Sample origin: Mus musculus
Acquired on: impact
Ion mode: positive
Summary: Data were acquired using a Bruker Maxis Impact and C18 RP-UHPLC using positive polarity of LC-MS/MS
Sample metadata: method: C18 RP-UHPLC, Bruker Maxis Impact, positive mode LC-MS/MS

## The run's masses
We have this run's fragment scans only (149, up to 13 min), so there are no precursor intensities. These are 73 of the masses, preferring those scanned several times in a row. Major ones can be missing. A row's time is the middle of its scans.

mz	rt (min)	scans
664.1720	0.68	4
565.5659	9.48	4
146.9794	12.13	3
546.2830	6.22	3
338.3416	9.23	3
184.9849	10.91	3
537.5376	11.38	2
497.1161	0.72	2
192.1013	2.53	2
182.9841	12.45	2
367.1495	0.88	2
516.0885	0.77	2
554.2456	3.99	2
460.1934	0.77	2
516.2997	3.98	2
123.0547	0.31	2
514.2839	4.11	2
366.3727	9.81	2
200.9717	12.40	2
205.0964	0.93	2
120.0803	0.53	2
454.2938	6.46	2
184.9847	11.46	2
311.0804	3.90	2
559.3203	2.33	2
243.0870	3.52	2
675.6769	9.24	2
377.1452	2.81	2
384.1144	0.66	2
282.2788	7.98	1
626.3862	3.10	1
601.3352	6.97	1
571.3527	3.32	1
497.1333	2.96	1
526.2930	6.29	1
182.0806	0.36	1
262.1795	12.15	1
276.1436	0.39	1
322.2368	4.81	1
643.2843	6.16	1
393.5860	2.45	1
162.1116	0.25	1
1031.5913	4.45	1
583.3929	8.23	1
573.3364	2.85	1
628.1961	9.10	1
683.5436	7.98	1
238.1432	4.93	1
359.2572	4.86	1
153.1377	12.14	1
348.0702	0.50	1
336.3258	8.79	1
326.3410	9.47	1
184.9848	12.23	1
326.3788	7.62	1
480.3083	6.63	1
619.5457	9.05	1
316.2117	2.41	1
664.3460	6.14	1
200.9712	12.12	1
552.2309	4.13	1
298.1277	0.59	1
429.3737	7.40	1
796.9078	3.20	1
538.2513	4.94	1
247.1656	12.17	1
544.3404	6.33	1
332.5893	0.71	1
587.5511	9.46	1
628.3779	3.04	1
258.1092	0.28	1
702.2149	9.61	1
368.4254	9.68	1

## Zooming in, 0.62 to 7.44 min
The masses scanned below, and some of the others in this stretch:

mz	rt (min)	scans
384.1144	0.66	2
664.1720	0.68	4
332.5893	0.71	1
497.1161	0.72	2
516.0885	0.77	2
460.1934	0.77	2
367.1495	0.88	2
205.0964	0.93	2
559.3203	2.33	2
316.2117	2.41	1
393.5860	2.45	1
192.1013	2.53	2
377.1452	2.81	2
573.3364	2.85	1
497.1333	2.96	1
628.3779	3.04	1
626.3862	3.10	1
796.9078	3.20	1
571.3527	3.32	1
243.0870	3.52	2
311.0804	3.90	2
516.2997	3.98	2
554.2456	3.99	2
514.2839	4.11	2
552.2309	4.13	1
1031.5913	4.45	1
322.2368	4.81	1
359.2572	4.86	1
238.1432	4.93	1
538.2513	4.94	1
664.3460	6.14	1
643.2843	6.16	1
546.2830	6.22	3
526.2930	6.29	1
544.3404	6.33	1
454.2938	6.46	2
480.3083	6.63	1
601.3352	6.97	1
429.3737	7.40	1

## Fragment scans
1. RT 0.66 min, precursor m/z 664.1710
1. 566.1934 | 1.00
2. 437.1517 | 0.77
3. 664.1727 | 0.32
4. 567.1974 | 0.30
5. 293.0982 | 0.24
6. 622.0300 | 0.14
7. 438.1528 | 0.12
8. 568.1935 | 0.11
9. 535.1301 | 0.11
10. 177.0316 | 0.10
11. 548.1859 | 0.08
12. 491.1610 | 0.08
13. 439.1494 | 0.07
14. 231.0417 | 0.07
Mass differences fit H3PO4 to 566.1934, C5H7NO3 to 535.1301.

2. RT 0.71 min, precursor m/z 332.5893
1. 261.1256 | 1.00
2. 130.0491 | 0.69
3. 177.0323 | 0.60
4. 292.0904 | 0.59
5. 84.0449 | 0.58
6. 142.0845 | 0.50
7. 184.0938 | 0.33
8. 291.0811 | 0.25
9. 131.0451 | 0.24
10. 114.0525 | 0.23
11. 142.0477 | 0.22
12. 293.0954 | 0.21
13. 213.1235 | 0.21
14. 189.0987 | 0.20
Small ions: 130.0491 C5H8NO3+, 84.0449 C4H6NO+.

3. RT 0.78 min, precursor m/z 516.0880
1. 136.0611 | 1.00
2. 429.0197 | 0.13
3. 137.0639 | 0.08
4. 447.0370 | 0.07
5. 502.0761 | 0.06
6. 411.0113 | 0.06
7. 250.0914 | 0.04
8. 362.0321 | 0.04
Tentatively CC(O)C(O)COP(=O)(O)OP(=O)(O)OCC1OC(n2cnc3c(N)ncnc32)C(O)C1O (C14H23N5O12P2, [M+H]+).
Peak assignments: 429.0197 = C10H15N4O11P2+ (loss of C4H9NO) | 136.0611 = C5H6N5+
Chance of each structure for C14H23N5O12P2 [M+H]+: CC(O)C(O)COP(=O)(O)OP(=O)(O)OCC1OC(n2cnc3c(N)ncnc32)C(O)C1O, p=0.50 | something else, p=0.50

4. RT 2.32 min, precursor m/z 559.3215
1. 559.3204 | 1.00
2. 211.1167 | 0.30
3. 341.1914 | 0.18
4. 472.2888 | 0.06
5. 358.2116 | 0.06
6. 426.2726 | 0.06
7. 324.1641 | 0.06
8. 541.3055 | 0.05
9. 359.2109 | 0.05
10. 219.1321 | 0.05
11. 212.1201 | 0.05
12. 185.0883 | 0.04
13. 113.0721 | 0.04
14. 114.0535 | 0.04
Tentative composition C23H43N8O8+. This scan alone may not settle the call.
Peak assignments: 559.3204 = precursor | 541.3055 = C23H41N8O7+ (loss of H2O) | 358.2116 = C20H28N3O3+ | 219.1321 = C9H19N2O4+

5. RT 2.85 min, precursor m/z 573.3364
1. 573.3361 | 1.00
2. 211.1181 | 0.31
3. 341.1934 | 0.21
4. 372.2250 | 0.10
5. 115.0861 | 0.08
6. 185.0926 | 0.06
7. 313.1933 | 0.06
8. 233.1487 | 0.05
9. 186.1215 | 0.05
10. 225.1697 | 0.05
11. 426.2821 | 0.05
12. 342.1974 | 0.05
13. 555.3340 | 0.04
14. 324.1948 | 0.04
Likely formula C24H44N8O8 ([M+H]+, ion C24H45N8O8+).
Peak assignments: 573.3361 = precursor | 225.1697 = C11H21N4O+ | 185.0926 = C8H13N2O3+ | 115.0861 = C5H11N2O+

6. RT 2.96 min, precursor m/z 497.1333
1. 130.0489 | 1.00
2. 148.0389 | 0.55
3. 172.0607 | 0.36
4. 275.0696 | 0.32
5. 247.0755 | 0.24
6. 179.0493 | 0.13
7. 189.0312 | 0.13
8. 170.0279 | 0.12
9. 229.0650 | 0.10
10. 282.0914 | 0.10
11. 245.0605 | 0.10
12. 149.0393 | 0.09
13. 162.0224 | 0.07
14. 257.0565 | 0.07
Likely formula C20H24N4O9S ([M+H]+, ion C20H25N4O9S+). Likely class: Carboxylic acids and derivatives.
Peak assignments: 179.0493 = C13H7O+ | 172.0607 = C7H10NO4+ | 162.0224 = C5H8NO3S+ | 148.0389 = C8H6NO2+ | 130.0489 = C5H8NO3+
Chance of each structure for C20H24N4O9S [M+H]+: CC(=O)NC(CCC(=O)NC(CSC(=O)c1ccccc1NC=O)C(=O)NCC(=O)O)C(=O)O (in silico), p=0.10 | something else, p=0.90

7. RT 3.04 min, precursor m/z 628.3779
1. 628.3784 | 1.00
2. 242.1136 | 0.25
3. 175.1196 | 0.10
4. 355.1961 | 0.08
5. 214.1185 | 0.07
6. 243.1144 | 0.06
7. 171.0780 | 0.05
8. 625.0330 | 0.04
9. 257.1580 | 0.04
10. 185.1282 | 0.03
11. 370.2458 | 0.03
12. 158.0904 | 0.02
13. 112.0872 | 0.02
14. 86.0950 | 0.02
Likely formula C27H49N9O8 ([M+H]+, ion C27H50N9O8+).
Peak assignments: 628.3784 = precursor | 355.1961 = C16H27N4O5+ | 257.1580 = C9H19N7O2+• | 214.1185 = C9H16N3O3+ | 185.1282 = C9H17N2O2+ | 171.0780 = C10H9N3+• | 112.0872 = C5H10N3+ | 86.0950 = C5H12N+

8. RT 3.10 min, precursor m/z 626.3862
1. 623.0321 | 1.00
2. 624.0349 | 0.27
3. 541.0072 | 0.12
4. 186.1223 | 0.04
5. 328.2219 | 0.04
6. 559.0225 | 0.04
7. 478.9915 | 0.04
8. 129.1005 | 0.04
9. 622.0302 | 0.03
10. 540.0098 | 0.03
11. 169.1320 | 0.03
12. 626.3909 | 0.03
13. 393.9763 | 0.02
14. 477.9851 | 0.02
Tentative composition C29H52N7O8+. This scan alone may not settle the call. Some main peaks are unassigned, so the spectrum may be mixed.

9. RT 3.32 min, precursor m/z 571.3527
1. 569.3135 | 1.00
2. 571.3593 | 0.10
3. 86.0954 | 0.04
Tentative composition C25H47N8O7+. This scan alone may not settle the call. Some main peaks are unassigned, so the spectrum may be mixed.

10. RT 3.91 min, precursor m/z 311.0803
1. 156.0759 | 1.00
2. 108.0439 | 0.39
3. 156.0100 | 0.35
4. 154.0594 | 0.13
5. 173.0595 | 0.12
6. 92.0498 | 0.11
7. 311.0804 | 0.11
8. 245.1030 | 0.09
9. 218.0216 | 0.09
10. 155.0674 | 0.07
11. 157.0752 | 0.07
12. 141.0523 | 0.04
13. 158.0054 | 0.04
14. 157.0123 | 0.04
Likely Sulfadimethoxine, COc1cc(NS(=O)(=O)c2ccc(N)cc2)nc(OC)n1 (C12H14N4O4S, [M+H]+). Likely class: Benzene and substituted derivatives.
Peak assignments: 311.0804 = precursor | 245.1030 = C12H13N4O2+ (loss of H2O2S) | 218.0216 = C6H8N3O4S+ (loss of C6H7N) | 157.0752 = C10H9N2+ (loss of C2H6N2O4S) | 156.0759 = C6H10N3O2+ (loss of C6H5NO2S) | 156.0100 = C6H6NO2S+ (loss of C6H9N3O2) | 154.0594 = C6H8N3O2+ (loss of C6H7NO2S) | 108.0439 = C6H6NO+ | 92.0498 = C6H6N+
Chance of each structure for C12H14N4O4S [M+H]+: Sulfadimethoxine, COc1cc(NS(=O)(=O)c2ccc(N)cc2)nc(OC)n1, p=0.79 | sulphamoprine, COc1cc(OC)nc(NS(=O)(=O)c2ccc(N)cc2)n1, p=0.09 | Sulfadoxine, COc1ncnc(NS(=O)(=O)c2ccc(N)cc2)c1OC, p=0.05 | something else, p=0.07

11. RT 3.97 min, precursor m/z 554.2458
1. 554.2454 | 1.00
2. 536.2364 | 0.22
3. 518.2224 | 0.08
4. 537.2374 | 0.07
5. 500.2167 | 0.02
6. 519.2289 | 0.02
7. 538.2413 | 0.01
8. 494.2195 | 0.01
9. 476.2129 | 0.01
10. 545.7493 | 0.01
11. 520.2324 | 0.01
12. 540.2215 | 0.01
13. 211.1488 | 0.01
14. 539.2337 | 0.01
Formula candidates: C34H37NO4P+ 0.25. Mass differences fit H2O to 536.2364, 2 H2O to 518.2224.

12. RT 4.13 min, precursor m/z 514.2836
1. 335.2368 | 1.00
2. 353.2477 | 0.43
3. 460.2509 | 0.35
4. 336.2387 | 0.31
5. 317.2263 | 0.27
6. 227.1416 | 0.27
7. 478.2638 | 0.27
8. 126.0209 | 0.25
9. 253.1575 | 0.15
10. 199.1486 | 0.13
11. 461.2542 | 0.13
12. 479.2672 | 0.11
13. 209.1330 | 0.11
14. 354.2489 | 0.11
Likely 7-oxo-taurodeoxycholate, CC(CCC(=O)NCCS(=O)(=O)O)C1CCC2C3C(=O)CC4CC(O)CCC4(C)C3CC(O)C12C (C26H43NO7S, [M+H]+). Likely class: Steroids and steroid derivatives.
Peak assignments: 478.2638 = C26H40NO5S+ (loss of 2 H2O) | 460.2509 = C26H38NO4S+ (loss of 3 H2O) | 253.1575 = C18H21O+ | 227.1416 = C16H19O+ | 209.1330 = C16H17+ | 199.1486 = C15H19+ | 126.0209 = C2H8NO3S+
Chance of each structure for C26H43NO7S [M+H]+: 7-oxo-taurodeoxycholate, CC(CCC(=O)NCCS(=O)(=O)O)C1CCC2C3C(=O)CC4CC(O)CCC4(C)C3CC(O)C12C, p=0.70 | something else, p=0.30

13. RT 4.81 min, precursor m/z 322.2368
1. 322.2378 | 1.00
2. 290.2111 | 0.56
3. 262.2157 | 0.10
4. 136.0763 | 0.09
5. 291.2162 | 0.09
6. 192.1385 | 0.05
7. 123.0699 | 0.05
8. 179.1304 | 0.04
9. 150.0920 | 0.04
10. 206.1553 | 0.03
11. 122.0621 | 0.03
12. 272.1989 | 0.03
Tentatively methyl 12-(5-hydroxy-6-methyl-2-pyridinyl)dodecanoate, COC(=O)CCCCCCCCCCCc1ccc(O)c(C)n1 or a related isomer (C19H31NO3, [M+H]+).
Peak assignments: 322.2378 = precursor | 290.2111 = C18H28NO2+ (loss of CH4O) | 272.1989 = C18H26NO+ | 262.2157 = C17H28NO+ (loss of C2H4O2) | 192.1385 = C12H18NO+ (loss of C7H14O2) | 136.0763 = C8H10NO+ (loss of C11H22O2)
Chance of each structure for C19H31NO3 [M+H]+: methyl 12-(5-hydroxy-6-methyl-2-pyridinyl)dodecanoate, COC(=O)CCCCCCCCCCCc1ccc(O)c(C)n1, p=0.27 | something else, p=0.73

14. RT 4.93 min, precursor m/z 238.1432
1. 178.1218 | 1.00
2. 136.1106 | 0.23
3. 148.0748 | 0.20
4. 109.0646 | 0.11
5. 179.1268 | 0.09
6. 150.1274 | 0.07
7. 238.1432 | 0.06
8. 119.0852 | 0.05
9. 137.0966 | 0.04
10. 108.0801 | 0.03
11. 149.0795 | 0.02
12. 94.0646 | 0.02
Likely formula C13H19NO3 ([M+H]+, ion C13H20NO3+).
Peak assignments: 238.1432 = precursor | 178.1218 = C11H16NO+ (loss of C2H4O2) | 150.1274 = C10H16N+ (loss of C3H4O3) | 148.0748 = C9H10NO+ (loss of C4H10O2) | 137.0966 = C9H13O+ (loss of C4H7NO2) | 136.1106 = C9H14N+ (loss of C4H6O3) | 119.0852 = C9H11+ (loss of C4H9NO3) | 109.0646 = C7H9O+ (loss of C6H11NO2)

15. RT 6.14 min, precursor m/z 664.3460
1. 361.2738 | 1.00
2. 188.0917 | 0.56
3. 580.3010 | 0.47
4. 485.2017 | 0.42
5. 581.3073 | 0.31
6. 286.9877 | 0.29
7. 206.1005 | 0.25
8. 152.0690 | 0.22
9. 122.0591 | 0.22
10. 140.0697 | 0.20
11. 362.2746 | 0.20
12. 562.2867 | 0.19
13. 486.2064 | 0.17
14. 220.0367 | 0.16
Likely formula C31H54NO12P ([M+H]+, ion C31H55NO12P+).
Peak assignments: 581.3073 = C27H50O11P+ (loss of C4H5NO) | 580.3010 = C30H47NO8P+ | 361.2738 = C23H37O3+ | 220.0367 = C7H11NO5P+ | 206.1005 = C8H16NO5+ | 188.0917 = C8H14NO4+ | 152.0690 = C8H10NO2+ | 140.0697 = C7H10NO2+ | 122.0591 = C7H8NO+
Chance of each structure for C31H54NO12P [M+H]+: CCCCCC=CCC=CCC=CCC=CCCCC(=O)OC(CO)COP(=O)(O)OCCNCC1(O)OCC(O)C(O)C1O (in silico), p=0.13 | CCCCCC=CCC=CCC=CCC=CCCCC(=O)OCC(O)COP(=O)(O)OCCNCC1(O)OCC(O)C(O)C1O (in silico), p=0.06 | something else, p=0.81

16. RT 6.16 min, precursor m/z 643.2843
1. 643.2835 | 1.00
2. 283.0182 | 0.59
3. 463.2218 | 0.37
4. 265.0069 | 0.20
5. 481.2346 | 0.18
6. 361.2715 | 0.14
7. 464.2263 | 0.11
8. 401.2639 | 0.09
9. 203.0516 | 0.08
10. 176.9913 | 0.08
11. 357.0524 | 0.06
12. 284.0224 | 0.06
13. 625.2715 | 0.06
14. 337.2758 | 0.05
Tentatively the lipid LPI 20:4 (C29H49O12P, [M+Na]+).
Peak assignments: 643.2835 = precursor | 625.2715 = C29H47NaO11P+ (loss of H2O) | 481.2346 = C25H38O7P+ | 463.2218 = C23H37NaO6P+ (loss of C6H12O6) | 357.0524 = C9H19NaO11P+ | 265.0069 = C6H11NaO8P+ | 203.0516 = C6H12NaO6+ | 176.9913 = C3H7NaO5P+

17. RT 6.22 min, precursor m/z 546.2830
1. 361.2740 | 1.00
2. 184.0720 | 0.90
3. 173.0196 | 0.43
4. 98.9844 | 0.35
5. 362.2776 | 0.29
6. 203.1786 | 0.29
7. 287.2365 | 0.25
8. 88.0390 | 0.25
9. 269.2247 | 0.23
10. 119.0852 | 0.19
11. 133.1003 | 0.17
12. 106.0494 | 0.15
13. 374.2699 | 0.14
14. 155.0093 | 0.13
Tentatively the lipid LPS 20:4 (C26H44NO9P, [M+H]+).
Peak assignments: 374.2699 = C23H36NO3+ (loss of C3H9O6P) | 361.2740 = C23H37O3+ (loss of C3H8NO6P) | 287.2365 = C20H31O+ | 269.2247 = C20H29+ | 203.1786 = C15H23+ | 184.0720 = C5H15NO4P+ | 173.0196 = C3H10O6P+ | 155.0093 = C3H8O5P+ | 133.1003 = C10H13+ | 119.0852 = C9H11+ | 106.0494 = C3H8NO3+ | 98.9844 = H4O4P+ | 88.0390 = C3H6NO2+

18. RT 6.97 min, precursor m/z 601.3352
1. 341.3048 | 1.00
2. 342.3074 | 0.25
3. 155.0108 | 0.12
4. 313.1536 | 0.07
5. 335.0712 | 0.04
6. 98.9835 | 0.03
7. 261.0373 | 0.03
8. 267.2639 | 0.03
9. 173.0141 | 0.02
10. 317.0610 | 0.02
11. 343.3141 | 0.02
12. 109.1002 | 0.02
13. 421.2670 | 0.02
Probably LPI 18:0, C27H53O12P, as [M+H]+.
Peak assignments: 341.3048 = C21H41O3+ | 335.0712 = C9H20O11P+ | 313.1536 = C16H26O4P+ | 155.0108 = C3H8O5P+

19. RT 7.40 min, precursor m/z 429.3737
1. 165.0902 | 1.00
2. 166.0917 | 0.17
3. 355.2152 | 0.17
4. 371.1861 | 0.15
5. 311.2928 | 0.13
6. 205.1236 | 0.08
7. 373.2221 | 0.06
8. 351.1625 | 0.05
Likely formula C29H48O2 ([M+H]+, ion C29H49O2+). Likely class: Prenol lipids. This scan alone may not settle the call.
Peak assignments: 311.2928 = C20H39O2+ (loss of C9H10) | 165.0902 = C10H13O2+
Chance of each structure for C29H48O2 [M+H]+: Cc1c(C)c2c(c(C)c1O)CCC(C)(C=CCC(C)CCCC(C)CCCC(C)C)O2, p=0.17 | Cc1c(C)c2c(c(C)c1O)CCC(C)(CCCC(C)CCCC(C)CCC1CC1C)O2, p=0.05 | C=C(C)C(CCC(C)CCCC(C)C)CCC1(C)CCc2c(C)c(O)c(C)c(C)c2O1, p=0.04 | CCCCCCCCCCCCCC=CCC1(C)CCc2c(C)c(O)c(C)c(C)c2O1, p=0.03 | something else, p=0.71

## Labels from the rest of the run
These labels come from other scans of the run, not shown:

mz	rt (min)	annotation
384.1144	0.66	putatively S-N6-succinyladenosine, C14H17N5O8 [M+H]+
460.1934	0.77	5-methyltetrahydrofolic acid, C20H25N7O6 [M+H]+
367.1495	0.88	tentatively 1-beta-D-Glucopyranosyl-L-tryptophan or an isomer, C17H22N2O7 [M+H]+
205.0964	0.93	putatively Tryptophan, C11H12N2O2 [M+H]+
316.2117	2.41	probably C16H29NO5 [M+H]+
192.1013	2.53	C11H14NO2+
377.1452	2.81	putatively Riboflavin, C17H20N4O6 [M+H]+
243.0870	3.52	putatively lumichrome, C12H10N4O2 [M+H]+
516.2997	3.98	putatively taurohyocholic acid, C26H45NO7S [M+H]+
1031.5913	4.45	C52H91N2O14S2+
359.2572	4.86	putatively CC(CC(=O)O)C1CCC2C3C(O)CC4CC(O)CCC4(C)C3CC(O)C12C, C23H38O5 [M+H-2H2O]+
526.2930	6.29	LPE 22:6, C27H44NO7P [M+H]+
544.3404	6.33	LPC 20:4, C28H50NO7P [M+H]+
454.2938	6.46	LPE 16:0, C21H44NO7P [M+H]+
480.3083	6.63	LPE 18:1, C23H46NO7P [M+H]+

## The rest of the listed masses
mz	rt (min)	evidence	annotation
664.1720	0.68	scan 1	unlabelled
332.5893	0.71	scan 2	unlabelled
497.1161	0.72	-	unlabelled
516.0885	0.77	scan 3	tentatively CC(O)C(O)COP(=O)(O)OP(=O)(O)OCC1OC(n2cnc3c(N)ncnc32)C(O)C1O, C14H23N5O12P2 [M+H]+
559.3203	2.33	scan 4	tentatively C23H43N8O8+
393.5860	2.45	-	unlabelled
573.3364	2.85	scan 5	probably C24H44N8O8 [M+H]+
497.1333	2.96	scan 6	probably C20H24N4O9S [M+H]+
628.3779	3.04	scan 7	probably C27H49N9O8 [M+H]+
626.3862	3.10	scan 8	tentatively C29H52N7O8+ (the spectrum may be mixed)
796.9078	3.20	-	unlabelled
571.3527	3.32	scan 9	tentatively C25H47N8O7+ (the spectrum may be mixed)
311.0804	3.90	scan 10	likely Sulfadimethoxine, C12H14N4O4S [M+H]+, often an added standard
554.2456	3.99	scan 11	unlabelled
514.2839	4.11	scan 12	likely 7-oxo-taurodeoxycholate, C26H43NO7S [M+H]+
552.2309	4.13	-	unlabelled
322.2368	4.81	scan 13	tentatively methyl 12-(5-hydroxy-6-methyl-2-pyridinyl)dodecanoate or an isomer, C19H31NO3 [M+H]+
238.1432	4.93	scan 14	probably C13H19NO3 [M+H]+
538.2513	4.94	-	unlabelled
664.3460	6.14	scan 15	probably C31H54NO12P [M+H]+
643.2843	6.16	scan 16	tentatively LPI 20:4, C29H49O12P [M+Na]+
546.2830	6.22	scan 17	tentatively LPS 20:4, C26H44NO9P [M+H]+
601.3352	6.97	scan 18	likely LPI 18:0, C27H53O12P [M+H]+
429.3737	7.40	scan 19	probably C29H48O2 [M+H]+